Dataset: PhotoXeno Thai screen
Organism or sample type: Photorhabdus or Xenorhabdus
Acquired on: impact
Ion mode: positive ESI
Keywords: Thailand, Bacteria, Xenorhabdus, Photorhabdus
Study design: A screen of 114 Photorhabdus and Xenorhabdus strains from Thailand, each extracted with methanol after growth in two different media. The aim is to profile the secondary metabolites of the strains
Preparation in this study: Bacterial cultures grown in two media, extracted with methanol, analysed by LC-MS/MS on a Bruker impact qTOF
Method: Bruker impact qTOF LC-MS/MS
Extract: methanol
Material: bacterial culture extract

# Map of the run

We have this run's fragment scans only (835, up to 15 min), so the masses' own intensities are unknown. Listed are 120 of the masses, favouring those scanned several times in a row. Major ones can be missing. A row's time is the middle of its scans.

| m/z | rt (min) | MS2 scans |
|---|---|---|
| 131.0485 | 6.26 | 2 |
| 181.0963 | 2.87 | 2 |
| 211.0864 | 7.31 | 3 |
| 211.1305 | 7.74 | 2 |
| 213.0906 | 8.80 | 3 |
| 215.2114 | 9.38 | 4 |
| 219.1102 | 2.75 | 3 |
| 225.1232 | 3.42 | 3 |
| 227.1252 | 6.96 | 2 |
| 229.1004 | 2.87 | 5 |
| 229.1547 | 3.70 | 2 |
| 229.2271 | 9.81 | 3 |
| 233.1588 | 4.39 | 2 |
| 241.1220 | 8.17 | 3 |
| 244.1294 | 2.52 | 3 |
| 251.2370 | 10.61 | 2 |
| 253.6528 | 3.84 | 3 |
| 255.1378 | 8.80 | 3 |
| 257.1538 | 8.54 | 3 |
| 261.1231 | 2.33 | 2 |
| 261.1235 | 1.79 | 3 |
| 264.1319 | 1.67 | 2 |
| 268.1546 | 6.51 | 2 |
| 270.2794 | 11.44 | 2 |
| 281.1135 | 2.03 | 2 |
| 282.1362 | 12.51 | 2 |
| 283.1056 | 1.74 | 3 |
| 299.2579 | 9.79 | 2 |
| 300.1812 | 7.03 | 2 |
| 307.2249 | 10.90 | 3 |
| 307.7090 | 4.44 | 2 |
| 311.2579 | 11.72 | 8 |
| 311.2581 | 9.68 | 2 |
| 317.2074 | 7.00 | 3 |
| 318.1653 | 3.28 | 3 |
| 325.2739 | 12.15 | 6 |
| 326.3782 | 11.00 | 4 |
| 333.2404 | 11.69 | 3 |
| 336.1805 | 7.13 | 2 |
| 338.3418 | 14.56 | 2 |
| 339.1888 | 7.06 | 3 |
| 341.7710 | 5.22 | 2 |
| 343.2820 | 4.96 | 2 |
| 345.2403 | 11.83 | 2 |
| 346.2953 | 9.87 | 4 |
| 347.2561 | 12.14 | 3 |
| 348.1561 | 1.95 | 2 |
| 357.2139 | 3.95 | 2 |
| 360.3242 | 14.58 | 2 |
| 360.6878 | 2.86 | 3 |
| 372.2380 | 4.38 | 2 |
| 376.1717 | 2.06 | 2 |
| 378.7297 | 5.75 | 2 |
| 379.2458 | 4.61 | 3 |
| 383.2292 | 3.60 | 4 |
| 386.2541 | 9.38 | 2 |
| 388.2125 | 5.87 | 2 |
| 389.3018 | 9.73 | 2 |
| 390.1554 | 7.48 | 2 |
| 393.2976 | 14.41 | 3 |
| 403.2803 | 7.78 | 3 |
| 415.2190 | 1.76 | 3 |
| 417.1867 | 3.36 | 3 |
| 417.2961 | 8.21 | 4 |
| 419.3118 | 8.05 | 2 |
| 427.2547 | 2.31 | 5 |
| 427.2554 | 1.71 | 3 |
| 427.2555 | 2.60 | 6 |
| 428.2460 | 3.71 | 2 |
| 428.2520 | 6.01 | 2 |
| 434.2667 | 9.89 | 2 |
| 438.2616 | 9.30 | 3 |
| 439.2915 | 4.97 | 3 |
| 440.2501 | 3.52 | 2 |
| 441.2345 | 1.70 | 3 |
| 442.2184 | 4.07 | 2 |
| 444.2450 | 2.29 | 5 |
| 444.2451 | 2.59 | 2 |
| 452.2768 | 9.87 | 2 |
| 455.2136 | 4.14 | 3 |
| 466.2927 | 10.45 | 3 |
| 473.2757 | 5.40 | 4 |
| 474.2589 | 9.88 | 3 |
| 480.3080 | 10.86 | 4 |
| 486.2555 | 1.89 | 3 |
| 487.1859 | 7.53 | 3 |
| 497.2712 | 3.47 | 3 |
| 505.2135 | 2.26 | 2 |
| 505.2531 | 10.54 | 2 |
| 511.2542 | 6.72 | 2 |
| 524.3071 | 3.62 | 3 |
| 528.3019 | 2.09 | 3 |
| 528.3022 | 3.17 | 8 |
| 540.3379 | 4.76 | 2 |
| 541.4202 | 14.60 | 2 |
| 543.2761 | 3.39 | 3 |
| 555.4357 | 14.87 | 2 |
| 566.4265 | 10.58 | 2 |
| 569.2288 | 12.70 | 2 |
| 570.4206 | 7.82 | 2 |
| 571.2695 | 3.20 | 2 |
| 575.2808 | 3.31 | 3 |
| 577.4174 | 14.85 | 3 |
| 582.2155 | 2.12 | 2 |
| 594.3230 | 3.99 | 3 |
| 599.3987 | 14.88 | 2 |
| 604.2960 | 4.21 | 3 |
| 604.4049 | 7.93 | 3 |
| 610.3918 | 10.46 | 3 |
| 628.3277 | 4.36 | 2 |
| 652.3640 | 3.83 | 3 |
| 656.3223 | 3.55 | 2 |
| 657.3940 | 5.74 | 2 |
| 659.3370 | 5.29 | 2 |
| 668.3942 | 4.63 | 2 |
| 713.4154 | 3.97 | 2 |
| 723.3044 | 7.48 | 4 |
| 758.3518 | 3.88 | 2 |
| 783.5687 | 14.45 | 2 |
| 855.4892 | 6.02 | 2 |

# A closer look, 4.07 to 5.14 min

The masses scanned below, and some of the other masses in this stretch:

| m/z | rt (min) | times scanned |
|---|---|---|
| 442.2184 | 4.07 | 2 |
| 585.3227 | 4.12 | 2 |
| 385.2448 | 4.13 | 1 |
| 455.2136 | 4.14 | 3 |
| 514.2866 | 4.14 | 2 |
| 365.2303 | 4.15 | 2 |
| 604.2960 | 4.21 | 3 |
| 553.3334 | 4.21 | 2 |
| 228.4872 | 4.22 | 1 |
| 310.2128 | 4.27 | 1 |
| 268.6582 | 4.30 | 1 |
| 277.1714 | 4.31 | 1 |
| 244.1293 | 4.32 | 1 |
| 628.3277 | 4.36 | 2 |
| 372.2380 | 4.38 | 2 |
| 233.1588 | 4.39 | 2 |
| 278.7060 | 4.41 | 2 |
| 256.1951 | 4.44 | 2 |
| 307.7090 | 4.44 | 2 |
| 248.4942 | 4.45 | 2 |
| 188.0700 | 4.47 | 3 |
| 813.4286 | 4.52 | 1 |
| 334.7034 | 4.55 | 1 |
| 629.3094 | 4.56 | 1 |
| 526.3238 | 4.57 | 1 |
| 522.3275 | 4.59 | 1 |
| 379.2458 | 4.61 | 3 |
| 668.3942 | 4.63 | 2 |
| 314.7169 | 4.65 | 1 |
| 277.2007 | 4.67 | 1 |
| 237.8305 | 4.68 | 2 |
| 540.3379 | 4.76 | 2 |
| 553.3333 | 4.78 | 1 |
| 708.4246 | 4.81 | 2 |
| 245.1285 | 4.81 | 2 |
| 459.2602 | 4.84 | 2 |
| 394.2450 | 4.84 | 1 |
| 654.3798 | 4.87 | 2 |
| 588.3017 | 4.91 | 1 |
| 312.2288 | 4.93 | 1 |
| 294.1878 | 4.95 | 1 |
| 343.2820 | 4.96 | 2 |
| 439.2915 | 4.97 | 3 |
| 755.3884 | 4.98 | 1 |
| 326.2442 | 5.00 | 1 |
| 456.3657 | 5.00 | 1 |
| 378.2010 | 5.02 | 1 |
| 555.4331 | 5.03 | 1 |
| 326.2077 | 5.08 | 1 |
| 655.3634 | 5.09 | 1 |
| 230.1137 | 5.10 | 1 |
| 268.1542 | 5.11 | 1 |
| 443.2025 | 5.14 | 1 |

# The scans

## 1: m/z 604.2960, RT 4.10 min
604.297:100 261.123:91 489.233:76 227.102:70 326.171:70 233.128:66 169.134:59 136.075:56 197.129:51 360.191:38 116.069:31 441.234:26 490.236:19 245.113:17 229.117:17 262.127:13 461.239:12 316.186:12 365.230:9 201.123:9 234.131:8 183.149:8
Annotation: Likely beta-casochemotide-1, CC(C)C(NC(=O)C1CCCN1C(=O)C(N)Cc1ccc(O)cc1)C(=O)NC(CCC(=O)O)C(=O)N1CCCC1C(=O)O or a close isomer (C29H41N5O9, [M+H]+). Confidence 0.74.
Peak assignments: 116.069 C5H10NO2+; 136.075 C8H10NO+; 169.134 C9H17N2O+; 183.149 C10H19N2O+; 197.129 C10H17N2O2+; 201.123 C9H17N2O3+; 227.102 C10H15N2O4+; 229.117 C10H17N2O4+; 233.128 C13H17N2O2+; 489.233 C24H33N4O7+; 604.297 C29H42N5O9+ precursor

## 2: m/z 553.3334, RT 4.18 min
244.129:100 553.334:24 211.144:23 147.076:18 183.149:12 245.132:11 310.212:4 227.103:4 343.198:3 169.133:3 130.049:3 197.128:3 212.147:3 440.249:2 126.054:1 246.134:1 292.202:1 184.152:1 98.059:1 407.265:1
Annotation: [M+H]+ of C26H44N6O7; a weak lead is CC(C)CC(N)C(=O)N1CCCC1C(=O)NC(C(=O)N1CCCC1C(=O)NC(CCC(N)=O)C(=O)O)C(C)C or something close to it. Confidence 0.54.
Peak assignments: 147.076 C5H11N2O3+; 183.149 C10H19N2O+; 211.144 C11H19N2O2+; 553.334 C26H45N6O7+ precursor

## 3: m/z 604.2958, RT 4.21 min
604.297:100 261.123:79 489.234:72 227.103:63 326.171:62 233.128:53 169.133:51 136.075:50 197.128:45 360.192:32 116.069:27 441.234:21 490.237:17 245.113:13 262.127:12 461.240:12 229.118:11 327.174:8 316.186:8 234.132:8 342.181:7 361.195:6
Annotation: Likely beta-casochemotide-1, CC(C)C(NC(=O)C1CCCN1C(=O)C(N)Cc1ccc(O)cc1)C(=O)NC(CCC(=O)O)C(=O)N1CCCC1C(=O)O or a close isomer (C29H41N5O9, [M+H]+). Confidence 0.74.
Peak assignments: 116.069 C5H10NO2+; 136.075 C8H10NO+; 169.133 C9H17N2O+; 197.128 C10H17N2O2+; 342.181 C19H24N3O3+; 489.234 C24H33N4O7+; 604.297 C29H42N5O9+ precursor

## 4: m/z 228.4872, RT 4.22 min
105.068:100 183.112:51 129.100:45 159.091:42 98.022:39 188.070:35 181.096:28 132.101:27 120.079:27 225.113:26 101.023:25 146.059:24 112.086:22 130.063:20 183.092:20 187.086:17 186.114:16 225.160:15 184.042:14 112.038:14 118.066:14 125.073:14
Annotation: Unassigned.

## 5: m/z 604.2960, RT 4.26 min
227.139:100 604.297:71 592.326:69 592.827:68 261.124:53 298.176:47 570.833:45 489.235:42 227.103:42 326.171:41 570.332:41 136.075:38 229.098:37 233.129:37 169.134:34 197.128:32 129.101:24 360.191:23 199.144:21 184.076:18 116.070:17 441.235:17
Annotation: [M+H]+ of C29H41N5O9; a weak lead is beta-casochemotide-1, CC(C)C(NC(=O)C1CCCN1C(=O)C(N)Cc1ccc(O)cc1)C(=O)NC(CCC(=O)O)C(=O)N1CCCC1C(=O)O or something close to it. This scan alone may not settle the call. Confidence 0.69.
Peak assignments: 116.070 C5H10NO2+; 129.101 C6H13N2O+; 136.075 C8H10NO+; 169.134 C9H17N2O+; 184.076 C12H10NO+; 197.128 C10H17N2O2+; 199.144 C10H19N2O2+; 489.235 C24H33N4O7+; 604.297 C29H42N5O9+ precursor

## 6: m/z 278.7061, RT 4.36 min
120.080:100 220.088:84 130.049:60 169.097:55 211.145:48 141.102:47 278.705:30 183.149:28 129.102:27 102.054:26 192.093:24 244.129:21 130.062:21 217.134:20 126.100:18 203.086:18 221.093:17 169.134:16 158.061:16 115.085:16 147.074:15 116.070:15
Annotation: Unassigned.

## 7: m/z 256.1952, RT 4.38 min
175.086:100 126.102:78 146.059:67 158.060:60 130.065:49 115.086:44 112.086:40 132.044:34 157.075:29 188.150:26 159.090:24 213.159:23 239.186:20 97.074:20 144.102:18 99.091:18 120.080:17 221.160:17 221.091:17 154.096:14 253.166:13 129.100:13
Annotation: Precursor loses H2O + NH3 to 221.160.

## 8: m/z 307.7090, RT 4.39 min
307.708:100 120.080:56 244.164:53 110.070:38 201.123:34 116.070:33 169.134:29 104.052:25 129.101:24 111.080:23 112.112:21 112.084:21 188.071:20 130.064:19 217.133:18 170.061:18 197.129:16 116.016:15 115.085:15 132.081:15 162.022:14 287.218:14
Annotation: Unassigned.

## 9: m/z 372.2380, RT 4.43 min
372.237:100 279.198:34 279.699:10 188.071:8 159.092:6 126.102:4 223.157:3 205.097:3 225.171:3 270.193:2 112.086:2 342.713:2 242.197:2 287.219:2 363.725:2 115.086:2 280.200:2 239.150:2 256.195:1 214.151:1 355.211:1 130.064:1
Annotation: Fragments with one fitting formula: 115.086 C5H11N2O+. Candidate ion formulas, none certain: C17H34N5O2S+ 0.10.

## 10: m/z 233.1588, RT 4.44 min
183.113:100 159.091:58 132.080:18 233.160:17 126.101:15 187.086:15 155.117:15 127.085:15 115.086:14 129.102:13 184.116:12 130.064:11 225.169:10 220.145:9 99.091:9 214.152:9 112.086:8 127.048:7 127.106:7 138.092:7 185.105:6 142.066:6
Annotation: Fragments with one fitting formula: 115.086 C5H11N2O+, 99.091 C5H11N2+.

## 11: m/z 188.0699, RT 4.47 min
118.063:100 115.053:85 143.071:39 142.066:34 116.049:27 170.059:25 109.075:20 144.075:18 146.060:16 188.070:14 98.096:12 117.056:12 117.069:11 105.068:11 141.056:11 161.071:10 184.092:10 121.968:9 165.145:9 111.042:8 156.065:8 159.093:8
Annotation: Composition C11H10NO2+; not identified further. Confidence 1.00.
Peak assignments: 105.068 C8H9+ (loss of C3HNO2); 111.042 C6H7O2+ (loss of C5H3N); 115.053 C9H7+ (loss of C2H3NO2); 116.049 C8H6N+ (loss of C3H4O2); 117.069 C9H9+ (loss of C2HNO2); 118.063 C8H8N+ (loss of C3H2O2); 142.066 C10H8N+ (loss of CH2O2); 146.060 C9H8NO+ (loss of C2H2O); 170.059 C11H8NO+ (loss of H2O); 188.070 C11H10NO2+ precursor

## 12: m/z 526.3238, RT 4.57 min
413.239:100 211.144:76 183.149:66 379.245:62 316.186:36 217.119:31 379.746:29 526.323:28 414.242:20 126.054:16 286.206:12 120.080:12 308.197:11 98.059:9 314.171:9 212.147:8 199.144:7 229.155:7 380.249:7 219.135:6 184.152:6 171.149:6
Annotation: C25H44N5O7+; most likely C25H43N5O7 as [M+H]+. No structure assigned. Confidence 0.89. Likely class: Polypeptides.
Peak assignments: 98.059 C5H8NO+; 126.054 C6H8NO2+; 171.149 C9H19N2O+; 183.149 C10H19N2O+; 199.144 C10H19N2O2+; 211.144 C11H19N2O2+; 308.197 C16H26N3O3+; 314.171 C14H24N3O5+; 526.323 C25H44N5O7+ precursor

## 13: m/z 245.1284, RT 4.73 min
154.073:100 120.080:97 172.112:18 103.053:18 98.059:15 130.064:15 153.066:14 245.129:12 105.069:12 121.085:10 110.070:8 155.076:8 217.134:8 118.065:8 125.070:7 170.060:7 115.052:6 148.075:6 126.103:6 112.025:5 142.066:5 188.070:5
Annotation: Composition C14H17N2O2+; not identified further. Confidence 1.00. Likely class: Carboxylic acids and derivatives.
Peak assignments: 98.059 C5H8NO+; 103.053 C8H7+; 105.069 C8H9+; 115.052 C9H7+; 118.065 C8H8N+; 125.070 C6H9N2O+; 130.064 C9H8N+; 142.066 C10H8N+; 148.075 C9H10NO+ (loss of C5H7NO); 153.066 C7H9N2O2+ (loss of C7H8); 170.060 C11H8NO+ (loss of C3H9NO); 172.112 C12H14N+ (loss of C2H3NO2); 188.070 C11H10NO2+ (loss of C3H7N); 217.134 C13H17N2O+ (loss of CO); 245.129 C14H17N2O2+ precursor

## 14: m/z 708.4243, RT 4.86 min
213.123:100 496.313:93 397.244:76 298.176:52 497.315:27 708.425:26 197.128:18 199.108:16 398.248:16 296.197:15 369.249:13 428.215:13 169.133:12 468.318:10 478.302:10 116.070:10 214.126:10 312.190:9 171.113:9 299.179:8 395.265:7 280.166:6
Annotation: Likely CC(C)C(NC(=O)C(NC(=O)C1CCCN1C(=O)C(N)C(C)O)C(C)C)C(=O)NC(C(=O)N1CCCC1C(=O)N1CCCC1C(=O)O)C(C)C or a close isomer (C34H57N7O9, [M+H]+). Confidence 0.79.
Peak assignments: 116.070 C5H10NO2+; 169.133 C9H17N2O+; 171.113 C8H15N2O2+; 197.128 C10H17N2O2+; 199.108 C9H15N2O3+; 213.123 C10H17N2O3+; 708.425 C34H58N7O9+ precursor

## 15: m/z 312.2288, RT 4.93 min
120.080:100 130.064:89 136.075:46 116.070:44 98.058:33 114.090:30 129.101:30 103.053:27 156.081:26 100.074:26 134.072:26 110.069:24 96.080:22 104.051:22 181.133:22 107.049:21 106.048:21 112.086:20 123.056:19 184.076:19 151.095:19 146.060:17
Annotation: Fragments with one fitting formula: 116.070 C5H10NO2+, 106.048 C3H8NO3+.

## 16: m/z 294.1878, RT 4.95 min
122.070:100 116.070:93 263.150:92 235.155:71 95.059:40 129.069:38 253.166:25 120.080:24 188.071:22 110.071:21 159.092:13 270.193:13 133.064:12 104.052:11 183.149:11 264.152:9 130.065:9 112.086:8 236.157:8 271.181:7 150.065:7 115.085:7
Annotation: Fragments with one fitting formula: 116.070 C5H10NO2+, 115.085 C5H11N2O+. Candidate ion formulas, none certain: C13H28NO6+ 0.32.

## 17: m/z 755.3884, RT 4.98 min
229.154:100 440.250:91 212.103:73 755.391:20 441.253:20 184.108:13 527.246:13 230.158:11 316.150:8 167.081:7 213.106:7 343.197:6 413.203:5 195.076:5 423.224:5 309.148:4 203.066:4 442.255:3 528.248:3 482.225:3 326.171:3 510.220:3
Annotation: C33H55N8O12+; most likely C33H54N8O12 as [M+H]+. No structure assigned. Confidence 0.86.
Peak assignments: 167.081 C8H11N2O2+; 184.108 C8H14N3O2+; 195.076 C9H11N2O3+; 212.103 C9H14N3O3+; 229.154 C11H21N2O3+; 755.391 C33H55N8O12+ precursor

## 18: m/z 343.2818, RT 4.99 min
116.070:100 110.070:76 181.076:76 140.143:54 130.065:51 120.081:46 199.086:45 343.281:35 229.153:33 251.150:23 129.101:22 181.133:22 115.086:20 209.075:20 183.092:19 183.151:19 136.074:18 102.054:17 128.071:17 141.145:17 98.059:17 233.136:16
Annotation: Best ion formula, uncertain: C16H35N6O2+. This scan alone may not settle the call. Confidence 0.71.
Peak assignments: 98.059 C5H8NO+; 102.054 C4H8NO2+; 110.070 C5H8N3+; 115.086 C5H11N2O+; 116.070 C5H10NO2+; 128.071 C6H10NO2+; 129.101 C6H13N2O+; 130.065 C9H8N+; 136.074 C8H10NO+; 140.143 C9H18N+; 181.076 C12H9N2+; 181.133 C10H17N2O+; 183.092 C12H11N2+; 343.281 C16H35N6O2+ precursor

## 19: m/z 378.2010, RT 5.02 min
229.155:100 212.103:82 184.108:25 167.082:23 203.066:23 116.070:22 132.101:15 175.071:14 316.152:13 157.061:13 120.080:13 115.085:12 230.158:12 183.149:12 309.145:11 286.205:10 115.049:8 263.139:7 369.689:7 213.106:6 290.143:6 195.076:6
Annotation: Probably not a sample metabolite as such: magnesium adduct ion, MgC18H30N2O5+. Confidence 0.60.

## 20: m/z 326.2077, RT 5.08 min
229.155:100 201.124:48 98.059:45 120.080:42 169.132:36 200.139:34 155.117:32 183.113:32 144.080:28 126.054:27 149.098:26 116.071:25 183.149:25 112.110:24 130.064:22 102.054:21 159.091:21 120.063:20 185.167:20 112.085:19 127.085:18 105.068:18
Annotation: Best ion formula, uncertain: C16H28N3O4+. This scan alone may not settle the call. Confidence 0.70.
Peak assignments: 98.059 C5H8NO+; 102.054 C4H8NO2+; 105.068 C8H9+; 112.085 C5H10N3+; 112.110 C7H14N+; 116.071 C5H10NO2+; 126.054 C6H8NO2+; 127.085 C6H11N2O+; 130.064 C9H8N+; 144.080 C10H10N+; 155.117 C8H15N2O+; 159.091 C10H11N2+; 169.132 C9H17N2O+; 183.113 C9H15N2O2+; 183.149 C10H19N2O+; 200.139 C9H18N3O2+; 229.155 C11H21N2O3+ (loss of C5H7NO)

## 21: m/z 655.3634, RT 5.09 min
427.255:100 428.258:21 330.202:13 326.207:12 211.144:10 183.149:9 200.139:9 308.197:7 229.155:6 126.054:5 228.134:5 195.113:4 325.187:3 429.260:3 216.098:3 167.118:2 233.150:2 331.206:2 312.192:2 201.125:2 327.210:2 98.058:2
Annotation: C30H51N6O10+; most likely C30H50N6O10 as [M+H]+. No structure assigned. Confidence 0.96. Likely class: Polypeptides.
Peak assignments: 126.054 C6H8NO2+; 183.149 C10H19N2O+; 200.139 C9H18N3O2+; 211.144 C11H19N2O2+

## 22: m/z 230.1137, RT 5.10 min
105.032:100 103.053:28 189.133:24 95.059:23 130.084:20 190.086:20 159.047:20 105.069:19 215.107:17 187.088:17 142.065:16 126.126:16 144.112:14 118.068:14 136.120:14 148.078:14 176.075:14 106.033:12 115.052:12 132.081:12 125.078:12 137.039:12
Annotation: Precursor loses C3H2O3 to 144.112. Fragments with one fitting formula: 126.126 C8H16N+. Candidate ion formulas, none certain: C14H16NO2+ 0.36.

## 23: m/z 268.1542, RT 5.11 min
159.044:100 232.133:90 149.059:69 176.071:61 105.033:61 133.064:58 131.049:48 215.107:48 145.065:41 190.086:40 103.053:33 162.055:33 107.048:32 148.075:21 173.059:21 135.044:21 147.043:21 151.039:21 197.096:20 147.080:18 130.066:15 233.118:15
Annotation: C14H22NO4+; most likely C14H21NO4 as [M+H]+. No structure assigned. Confidence 0.97.
Peak assignments: 103.053 C8H7+; 105.033 C7H5O+; 107.048 C7H7O+; 130.066 C9H8N+; 131.049 C9H7O+; 133.064 C9H9O+; 135.044 C8H7O2+; 145.065 C10H9O+; 147.043 C9H7O2+; 147.080 C10H11O+; 148.075 C9H10NO+; 149.059 C9H9O2+; 151.039 C8H7O3+; 173.059 C11H9O2+; 190.086 C11H12NO2+; 197.096 C14H13O+; 215.107 C14H15O2+ (loss of 2 H2O + NH3); 232.133 C14H18NO2+ (loss of 2 H2O); 233.118 C14H17O3+ (loss of H2O + NH3)

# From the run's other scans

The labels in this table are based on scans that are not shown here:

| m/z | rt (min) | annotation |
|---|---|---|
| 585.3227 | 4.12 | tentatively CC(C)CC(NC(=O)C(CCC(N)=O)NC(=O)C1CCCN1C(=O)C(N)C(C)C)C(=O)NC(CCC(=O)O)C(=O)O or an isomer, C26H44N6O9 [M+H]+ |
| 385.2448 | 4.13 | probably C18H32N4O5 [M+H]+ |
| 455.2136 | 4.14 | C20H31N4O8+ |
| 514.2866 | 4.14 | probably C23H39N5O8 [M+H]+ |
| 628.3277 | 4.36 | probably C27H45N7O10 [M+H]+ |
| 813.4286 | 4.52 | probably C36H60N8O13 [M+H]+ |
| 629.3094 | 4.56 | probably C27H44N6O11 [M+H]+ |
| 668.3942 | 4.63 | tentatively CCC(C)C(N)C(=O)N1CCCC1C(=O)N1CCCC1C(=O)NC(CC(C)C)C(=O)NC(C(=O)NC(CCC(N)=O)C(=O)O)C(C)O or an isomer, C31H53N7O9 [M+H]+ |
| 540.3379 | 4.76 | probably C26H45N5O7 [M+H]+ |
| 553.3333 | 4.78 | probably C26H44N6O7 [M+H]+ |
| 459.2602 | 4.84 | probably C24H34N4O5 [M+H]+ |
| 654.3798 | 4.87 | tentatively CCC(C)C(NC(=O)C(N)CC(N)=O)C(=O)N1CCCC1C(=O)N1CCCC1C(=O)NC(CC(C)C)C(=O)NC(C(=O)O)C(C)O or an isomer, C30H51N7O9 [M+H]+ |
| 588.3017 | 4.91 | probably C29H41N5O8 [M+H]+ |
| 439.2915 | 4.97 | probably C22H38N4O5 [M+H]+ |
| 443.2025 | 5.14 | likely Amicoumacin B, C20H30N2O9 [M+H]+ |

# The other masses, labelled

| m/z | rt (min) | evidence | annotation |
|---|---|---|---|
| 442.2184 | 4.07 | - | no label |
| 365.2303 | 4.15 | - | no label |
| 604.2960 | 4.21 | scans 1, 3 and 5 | likely beta-casochemotide-1 or an isomer, C29H41N5O9 [M+H]+ |
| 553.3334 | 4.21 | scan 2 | tentatively CC(C)CC(N)C(=O)N1CCCC1C(=O)NC(C(=O)N1CCCC1C(=O)NC(CCC(N)=O)C(=O)O)C(C)C or an isomer, C26H44N6O7 [M+H]+ |
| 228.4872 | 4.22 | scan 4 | no label |
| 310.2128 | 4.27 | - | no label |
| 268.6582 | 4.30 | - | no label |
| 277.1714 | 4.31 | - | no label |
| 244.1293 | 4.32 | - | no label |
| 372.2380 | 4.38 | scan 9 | no label |
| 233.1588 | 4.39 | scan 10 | no label |
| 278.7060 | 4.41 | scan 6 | no label |
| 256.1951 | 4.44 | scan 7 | no label |
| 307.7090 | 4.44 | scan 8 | no label |
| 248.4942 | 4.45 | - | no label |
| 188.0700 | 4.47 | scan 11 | C11H10NO2+ |
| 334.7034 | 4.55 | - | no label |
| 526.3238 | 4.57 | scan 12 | probably C25H43N5O7 [M+H]+ |
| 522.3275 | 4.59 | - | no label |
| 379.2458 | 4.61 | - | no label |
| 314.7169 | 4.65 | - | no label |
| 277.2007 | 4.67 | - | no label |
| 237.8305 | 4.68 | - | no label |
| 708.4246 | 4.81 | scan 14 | likely CC(C)C(NC(=O)C(NC(=O)C1CCCN1C(=O)C(N)C(C)O)C(C)C)C(=O)NC(C(=O)N1CCCC1C(=O)N1CCCC1C(=O)O)C(C)C or an isomer, C34H57N7O9 [M+H]+ |
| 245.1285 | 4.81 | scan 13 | C14H17N2O2+ |
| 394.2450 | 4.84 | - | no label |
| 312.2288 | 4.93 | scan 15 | no label |
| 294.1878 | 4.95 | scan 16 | no label |
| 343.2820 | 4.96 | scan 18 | tentatively C16H35N6O2+ |
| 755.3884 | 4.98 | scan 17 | probably C33H54N8O12 [M+H]+ |
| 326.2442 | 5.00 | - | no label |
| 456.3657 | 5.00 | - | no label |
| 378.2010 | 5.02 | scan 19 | probably a magnesium adduct ion |
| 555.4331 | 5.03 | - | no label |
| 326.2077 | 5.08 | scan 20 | tentatively C16H28N3O4+ |
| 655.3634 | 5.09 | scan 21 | probably C30H50N6O10 [M+H]+ |
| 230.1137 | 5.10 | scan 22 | no label |
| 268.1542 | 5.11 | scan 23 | probably C14H21NO4 [M+H]+ |